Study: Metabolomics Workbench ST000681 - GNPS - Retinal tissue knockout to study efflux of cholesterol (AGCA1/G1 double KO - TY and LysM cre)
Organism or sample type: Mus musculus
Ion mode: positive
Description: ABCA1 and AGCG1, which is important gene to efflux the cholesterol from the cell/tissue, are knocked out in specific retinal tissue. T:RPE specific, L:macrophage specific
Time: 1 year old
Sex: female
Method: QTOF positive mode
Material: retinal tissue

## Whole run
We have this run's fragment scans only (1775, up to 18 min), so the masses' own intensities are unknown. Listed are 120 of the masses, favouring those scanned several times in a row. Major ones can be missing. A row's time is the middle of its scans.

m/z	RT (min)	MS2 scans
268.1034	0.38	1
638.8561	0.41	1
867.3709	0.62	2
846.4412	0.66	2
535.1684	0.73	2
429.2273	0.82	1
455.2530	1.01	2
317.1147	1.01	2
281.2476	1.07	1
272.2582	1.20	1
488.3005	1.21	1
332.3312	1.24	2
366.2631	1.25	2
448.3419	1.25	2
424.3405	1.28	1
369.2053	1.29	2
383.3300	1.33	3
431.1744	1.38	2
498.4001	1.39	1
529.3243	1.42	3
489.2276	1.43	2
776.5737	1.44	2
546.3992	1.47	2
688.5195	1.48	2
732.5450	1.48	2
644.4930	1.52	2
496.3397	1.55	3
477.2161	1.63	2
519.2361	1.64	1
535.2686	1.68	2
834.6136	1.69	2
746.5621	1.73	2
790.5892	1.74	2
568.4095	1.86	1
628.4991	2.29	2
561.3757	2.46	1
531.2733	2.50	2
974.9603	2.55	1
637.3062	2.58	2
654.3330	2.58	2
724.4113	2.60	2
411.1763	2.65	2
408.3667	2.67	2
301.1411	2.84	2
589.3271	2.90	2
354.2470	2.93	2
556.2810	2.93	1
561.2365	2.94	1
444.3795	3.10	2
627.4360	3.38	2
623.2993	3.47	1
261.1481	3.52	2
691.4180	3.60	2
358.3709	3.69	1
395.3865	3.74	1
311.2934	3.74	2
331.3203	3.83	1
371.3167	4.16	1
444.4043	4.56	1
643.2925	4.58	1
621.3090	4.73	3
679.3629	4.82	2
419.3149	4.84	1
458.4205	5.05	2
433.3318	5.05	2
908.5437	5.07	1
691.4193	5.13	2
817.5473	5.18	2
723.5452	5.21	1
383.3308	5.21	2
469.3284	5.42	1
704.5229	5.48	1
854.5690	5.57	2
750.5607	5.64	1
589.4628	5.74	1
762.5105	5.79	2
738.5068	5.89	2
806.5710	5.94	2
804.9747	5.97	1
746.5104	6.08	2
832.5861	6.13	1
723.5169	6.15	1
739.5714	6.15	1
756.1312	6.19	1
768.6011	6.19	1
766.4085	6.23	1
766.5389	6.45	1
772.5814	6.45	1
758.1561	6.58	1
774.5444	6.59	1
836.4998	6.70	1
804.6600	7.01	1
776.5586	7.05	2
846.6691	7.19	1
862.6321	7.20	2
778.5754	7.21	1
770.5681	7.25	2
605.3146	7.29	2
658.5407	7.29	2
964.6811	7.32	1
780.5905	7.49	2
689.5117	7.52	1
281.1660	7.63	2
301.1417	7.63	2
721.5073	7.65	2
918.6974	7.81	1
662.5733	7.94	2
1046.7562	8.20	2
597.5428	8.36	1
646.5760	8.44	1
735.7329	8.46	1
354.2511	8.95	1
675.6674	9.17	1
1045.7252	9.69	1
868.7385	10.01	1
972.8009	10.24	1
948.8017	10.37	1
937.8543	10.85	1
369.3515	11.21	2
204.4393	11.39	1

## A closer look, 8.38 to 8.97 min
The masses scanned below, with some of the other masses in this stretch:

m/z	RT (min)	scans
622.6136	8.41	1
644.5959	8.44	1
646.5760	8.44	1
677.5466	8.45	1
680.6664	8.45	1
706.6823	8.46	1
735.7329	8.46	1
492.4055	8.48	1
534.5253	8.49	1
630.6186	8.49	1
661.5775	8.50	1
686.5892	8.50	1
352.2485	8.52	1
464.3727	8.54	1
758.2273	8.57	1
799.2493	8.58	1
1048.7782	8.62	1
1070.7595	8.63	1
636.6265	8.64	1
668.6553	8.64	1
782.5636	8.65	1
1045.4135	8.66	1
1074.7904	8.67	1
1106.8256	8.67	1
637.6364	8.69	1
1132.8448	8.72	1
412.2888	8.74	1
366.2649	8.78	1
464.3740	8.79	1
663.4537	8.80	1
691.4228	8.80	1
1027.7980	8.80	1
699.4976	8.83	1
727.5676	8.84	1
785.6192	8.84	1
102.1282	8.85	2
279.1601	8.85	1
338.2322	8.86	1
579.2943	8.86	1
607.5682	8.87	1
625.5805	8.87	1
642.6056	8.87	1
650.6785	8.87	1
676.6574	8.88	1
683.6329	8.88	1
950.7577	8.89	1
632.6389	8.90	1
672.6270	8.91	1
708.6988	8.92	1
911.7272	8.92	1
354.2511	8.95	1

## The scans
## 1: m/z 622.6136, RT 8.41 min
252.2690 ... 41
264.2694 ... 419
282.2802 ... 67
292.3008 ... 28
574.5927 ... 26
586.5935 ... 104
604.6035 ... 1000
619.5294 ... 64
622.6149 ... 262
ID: The fragments point to ceramide: Cer 18:1;O2/22:0, C40H79NO3, [M+H]+. Double-bond positions are not determined.
Peaks: m/z 252.2690 C17H34N+; m/z 264.2694 C18H34N+; m/z 282.2802 C18H36NO+; m/z 586.5935 C40H76NO+ (loss of 2 H2O); m/z 604.6035 C40H78NO2+ (loss of H2O); m/z 622.6149 precursor

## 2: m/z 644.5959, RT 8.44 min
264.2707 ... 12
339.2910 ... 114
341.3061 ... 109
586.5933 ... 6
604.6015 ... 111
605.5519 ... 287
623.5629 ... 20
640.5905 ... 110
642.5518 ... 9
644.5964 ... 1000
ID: Elutes with scan 1, and the two masses fit one molecule, C40H79NO3, as [M+H]+ there and [M+Na]+ here. That would make the ion C40H79NNaO3+.

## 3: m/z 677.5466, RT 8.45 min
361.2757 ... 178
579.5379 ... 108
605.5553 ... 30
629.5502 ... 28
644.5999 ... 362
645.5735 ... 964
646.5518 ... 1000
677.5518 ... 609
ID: Likely inorganic or metal-containing ion. A better scan would help confirm this. (p = 0.78)

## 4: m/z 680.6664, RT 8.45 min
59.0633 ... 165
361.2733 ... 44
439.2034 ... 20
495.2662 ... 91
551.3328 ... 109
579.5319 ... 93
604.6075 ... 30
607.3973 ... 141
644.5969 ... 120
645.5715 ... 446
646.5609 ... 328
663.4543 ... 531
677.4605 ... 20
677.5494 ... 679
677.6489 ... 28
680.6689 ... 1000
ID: Likely inorganic or metal-containing ion. A better scan would help confirm this. (p = 0.78)

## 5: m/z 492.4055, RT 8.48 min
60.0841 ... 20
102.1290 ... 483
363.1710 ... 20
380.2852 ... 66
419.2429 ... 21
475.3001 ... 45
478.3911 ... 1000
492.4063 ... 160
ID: Best ion formula, uncertain: C30H54NO4+. (p = 0.50).
Peaks: m/z 102.1290 C6H16N+; m/z 478.3911 C29H52NO4+ (loss of CH2); m/z 492.4063 precursor

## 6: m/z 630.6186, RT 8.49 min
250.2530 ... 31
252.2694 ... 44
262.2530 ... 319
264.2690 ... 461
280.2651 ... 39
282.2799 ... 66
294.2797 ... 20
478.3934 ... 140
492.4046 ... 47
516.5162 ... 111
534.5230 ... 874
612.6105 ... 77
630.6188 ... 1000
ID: Best ion formula, uncertain: C42H80NO2+. (p = 0.65). Likely class: Sphingolipids.
Peaks: m/z 252.2694 C17H34N+; m/z 262.2530 C18H32N+; m/z 264.2690 C18H34N+; m/z 280.2651 C18H34NO+; m/z 282.2799 C18H36NO+; m/z 516.5162 C35H66NO+; m/z 534.5230 C35H68NO2+ (loss of C7H12); m/z 612.6105 C42H78NO+ (loss of H2O); m/z 630.6188 precursor

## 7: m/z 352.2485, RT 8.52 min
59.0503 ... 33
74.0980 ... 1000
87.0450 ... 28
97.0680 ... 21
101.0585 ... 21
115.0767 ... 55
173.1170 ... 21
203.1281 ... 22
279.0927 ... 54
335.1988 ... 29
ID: Best ion formula, uncertain: C20H34NO4+. The call may need more than this one scan.

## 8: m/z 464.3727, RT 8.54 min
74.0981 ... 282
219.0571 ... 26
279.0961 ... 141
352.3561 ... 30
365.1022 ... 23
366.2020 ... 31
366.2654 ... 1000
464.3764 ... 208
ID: Best ion formula, uncertain: C28H50NO4+. A better scan would help confirm this. (p = 0.74).
Peaks: m/z 366.2654 C21H36NO4+ (loss of C7H14); m/z 464.3764 precursor

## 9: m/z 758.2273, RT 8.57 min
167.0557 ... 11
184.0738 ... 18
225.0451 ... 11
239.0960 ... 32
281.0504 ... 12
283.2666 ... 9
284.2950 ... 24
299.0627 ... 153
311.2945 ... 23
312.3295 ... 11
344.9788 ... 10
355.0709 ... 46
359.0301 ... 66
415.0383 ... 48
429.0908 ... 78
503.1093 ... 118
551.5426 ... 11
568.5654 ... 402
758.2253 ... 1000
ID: Likely siloxane background ion. A better scan would help confirm this. (p = 0.93)

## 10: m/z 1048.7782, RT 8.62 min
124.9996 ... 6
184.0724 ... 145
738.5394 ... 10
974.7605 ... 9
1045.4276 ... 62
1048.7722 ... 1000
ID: Best ion formula, uncertain: C64H107NO8P+. (p = 0.52).
Peaks: m/z 124.9996 C2H6O4P+; m/z 1048.7722 precursor

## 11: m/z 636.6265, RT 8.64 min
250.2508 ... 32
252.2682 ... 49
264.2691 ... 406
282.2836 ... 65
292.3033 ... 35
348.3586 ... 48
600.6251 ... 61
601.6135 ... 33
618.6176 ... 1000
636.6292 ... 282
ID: A weak lead: Cer 41:1;O2, C41H81NO3, [M+H]+. (p = 0.54).
Peaks: m/z 252.2682 C17H34N+; m/z 264.2691 C18H34N+; m/z 618.6176 C41H80NO2+ (loss of H2O); m/z 636.6292 precursor

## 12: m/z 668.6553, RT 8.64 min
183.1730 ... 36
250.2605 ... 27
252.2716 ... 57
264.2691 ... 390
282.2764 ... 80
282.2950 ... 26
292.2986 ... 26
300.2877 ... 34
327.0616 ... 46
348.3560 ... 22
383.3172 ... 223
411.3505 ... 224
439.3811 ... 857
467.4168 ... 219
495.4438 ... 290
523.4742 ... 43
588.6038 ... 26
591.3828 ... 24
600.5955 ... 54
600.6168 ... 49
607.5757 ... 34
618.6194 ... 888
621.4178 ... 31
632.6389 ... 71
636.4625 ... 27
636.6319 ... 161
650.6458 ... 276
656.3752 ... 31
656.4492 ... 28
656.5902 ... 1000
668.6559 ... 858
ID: Best ion formula, uncertain: C42H86NO4+. Much of the strong signal is not assigned to this ion.

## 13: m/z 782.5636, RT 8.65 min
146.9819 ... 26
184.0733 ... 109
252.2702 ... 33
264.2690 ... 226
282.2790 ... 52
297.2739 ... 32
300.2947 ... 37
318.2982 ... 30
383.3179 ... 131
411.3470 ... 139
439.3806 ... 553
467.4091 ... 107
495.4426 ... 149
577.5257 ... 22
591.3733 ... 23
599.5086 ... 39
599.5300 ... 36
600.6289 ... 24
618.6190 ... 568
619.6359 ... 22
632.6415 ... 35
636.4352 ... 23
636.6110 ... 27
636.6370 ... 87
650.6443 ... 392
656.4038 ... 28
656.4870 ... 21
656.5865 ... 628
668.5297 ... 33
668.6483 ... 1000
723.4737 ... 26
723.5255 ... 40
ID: Best ion formula, uncertain: C42H82NNaO8P+. This ion alone may not settle the call. (p = 0.74).
Peaks: m/z 264.2690 C18H34N+; m/z 282.2790 C18H36NO+; m/z 383.3179 C23H43O4+; m/z 439.3806 C27H51O4+

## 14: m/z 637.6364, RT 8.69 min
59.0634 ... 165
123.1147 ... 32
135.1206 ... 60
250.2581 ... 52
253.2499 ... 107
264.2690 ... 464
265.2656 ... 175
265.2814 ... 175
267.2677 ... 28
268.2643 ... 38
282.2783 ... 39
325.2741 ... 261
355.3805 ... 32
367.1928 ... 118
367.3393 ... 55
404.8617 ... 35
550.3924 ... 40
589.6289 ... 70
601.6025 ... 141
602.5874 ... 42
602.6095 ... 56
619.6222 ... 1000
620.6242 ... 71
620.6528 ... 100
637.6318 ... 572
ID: Candidate ion formulas, none certain: C39H81N4O2+ 0.08. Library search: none.

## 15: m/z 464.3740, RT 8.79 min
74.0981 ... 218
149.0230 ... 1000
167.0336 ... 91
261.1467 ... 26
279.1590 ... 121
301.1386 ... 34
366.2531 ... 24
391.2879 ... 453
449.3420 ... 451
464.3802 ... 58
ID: [M+NH4]+ of C28H46O4; probably Didecyl phthalate, CCCCCCCCCCOC(=O)c1ccccc1C(=O)OCCCCCCCCCC or a near isomer. (p = 0.74).
Peaks: m/z 149.0230 C8H5O3+; m/z 167.0336 C8H7O4+; m/z 279.1590 C16H23O4+; m/z 391.2879 C24H39O4+ (loss of C4H11N)

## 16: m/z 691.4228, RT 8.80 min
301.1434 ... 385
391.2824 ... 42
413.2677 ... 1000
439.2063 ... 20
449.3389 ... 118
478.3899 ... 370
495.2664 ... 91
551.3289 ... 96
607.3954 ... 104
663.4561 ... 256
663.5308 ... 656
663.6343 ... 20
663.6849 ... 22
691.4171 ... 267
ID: Likely formula C40H60O8 ([M+Na]+, ion C40H60NaO8+). A better scan would help confirm this. (p = 0.71).
Peaks: m/z 391.2824 C22H40NaO4+; m/z 449.3389 C29H46NaO2+; m/z 607.3954 C36H56NaO6+ (loss of C4H4O2); m/z 691.4171 precursor
Ranked candidates for C40H60O8 [M+Na]+: 12% CCC(C)C(=O)c1c(O)c(CC=C(C)C)c(O)c(C(CCCCC(C)C)c2c(O)c(CC=C(C)C)c(O)c(C(O)C(C)CC)c2O)c1O (in silico); 88% something else

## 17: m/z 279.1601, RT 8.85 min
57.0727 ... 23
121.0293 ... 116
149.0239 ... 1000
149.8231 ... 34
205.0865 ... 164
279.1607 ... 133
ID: Likely formula C16H22O4 ([M+H]+, ion C16H23O4+). (p = 0.95).
Peaks: m/z 121.0293 C7H5O2+; m/z 149.0239 C8H5O3+; m/z 205.0865 C12H13O3+ (loss of C4H10O); m/z 279.1607 precursor

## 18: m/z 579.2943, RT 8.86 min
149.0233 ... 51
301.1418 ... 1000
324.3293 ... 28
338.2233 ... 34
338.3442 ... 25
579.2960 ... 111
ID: Best ion formula, uncertain: C32H44NaO8+. A better scan would help confirm this. (p = 0.86).
Peaks: m/z 149.0233 C8H5O3+; m/z 301.1418 C16H22NaO4+; m/z 579.2960 precursor

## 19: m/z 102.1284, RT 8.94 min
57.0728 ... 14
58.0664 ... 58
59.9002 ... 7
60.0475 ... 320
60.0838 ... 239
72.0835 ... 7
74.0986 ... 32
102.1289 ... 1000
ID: Best ion formula, uncertain: C6H16N+.

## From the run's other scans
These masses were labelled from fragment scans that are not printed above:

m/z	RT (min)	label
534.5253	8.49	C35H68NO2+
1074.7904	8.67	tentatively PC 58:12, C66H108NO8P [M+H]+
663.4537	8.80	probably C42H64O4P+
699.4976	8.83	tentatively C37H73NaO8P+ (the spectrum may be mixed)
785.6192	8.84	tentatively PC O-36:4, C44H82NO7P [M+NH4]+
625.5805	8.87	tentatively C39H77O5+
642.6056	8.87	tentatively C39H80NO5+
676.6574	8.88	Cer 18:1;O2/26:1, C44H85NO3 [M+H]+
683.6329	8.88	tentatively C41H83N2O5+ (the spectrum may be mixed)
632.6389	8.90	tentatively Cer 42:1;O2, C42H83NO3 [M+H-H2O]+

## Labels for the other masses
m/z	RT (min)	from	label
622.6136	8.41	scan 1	Cer 18:1;O2/22:0, C40H79NO3 [M+H]+
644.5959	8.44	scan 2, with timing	probably [M+Na]+ of the molecule that gives 622.6136 (Cer 18:1;O2/22:0)
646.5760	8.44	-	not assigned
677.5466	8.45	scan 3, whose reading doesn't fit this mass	not assigned
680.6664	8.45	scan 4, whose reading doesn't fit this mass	not assigned
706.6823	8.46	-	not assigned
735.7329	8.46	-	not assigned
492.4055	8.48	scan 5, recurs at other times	tentatively C30H54NO4+ (perhaps background, or a peak's tail)
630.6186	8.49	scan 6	tentatively C42H80NO2+
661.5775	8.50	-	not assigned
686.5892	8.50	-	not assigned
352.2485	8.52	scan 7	tentatively C20H34NO4+
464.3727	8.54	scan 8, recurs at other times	tentatively C28H50NO4+ (perhaps background, or a peak's tail)
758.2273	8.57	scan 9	probably a siloxane background ion
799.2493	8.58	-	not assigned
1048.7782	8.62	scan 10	tentatively C64H107NO8P+
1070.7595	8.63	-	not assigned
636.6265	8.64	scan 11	tentatively Cer 41:1;O2, C41H81NO3 [M+H]+
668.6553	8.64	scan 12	tentatively C42H86NO4+ (the spectrum may be mixed)
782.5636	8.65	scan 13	tentatively C42H82NNaO8P+
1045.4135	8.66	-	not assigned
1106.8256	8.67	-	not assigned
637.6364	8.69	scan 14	not assigned
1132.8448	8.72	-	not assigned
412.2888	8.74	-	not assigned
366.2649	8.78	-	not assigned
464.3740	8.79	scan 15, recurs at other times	likely Didecyl phthalate or an isomer, C28H46O4 [M+NH4]+, usually a lab contaminant (perhaps background, or a peak's tail)
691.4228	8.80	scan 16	probably C40H60O8 [M+Na]+
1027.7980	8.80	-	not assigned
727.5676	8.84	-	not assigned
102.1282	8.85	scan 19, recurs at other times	tentatively C6H16N+ (perhaps background, or a peak's tail)
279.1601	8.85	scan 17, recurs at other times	probably C16H22O4 [M+H]+ (perhaps background, or a peak's tail)
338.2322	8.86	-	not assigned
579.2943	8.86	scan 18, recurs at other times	tentatively C32H44NaO8+ (perhaps background, or a peak's tail)
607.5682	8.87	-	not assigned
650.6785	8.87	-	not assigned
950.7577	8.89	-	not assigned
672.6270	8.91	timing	probably [M+Na]+ of the molecule that gives 632.6389 (tentatively Cer 42:1;O2)
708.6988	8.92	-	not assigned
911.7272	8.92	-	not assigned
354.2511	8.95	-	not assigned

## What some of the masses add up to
- At 8.41 min, 2 masses probably come from one molecule, Cer 18:1;O2/22:0 (C40H79NO3): 622.6136 [M+H]+ and 644.5959 [M+Na]+.
- At 8.90 min, 2 masses probably come from one molecule, tentatively Cer 42:1;O2 (C42H83NO3): 632.6389 [M+H-H2O]+ and 672.6270 [M+Na]+.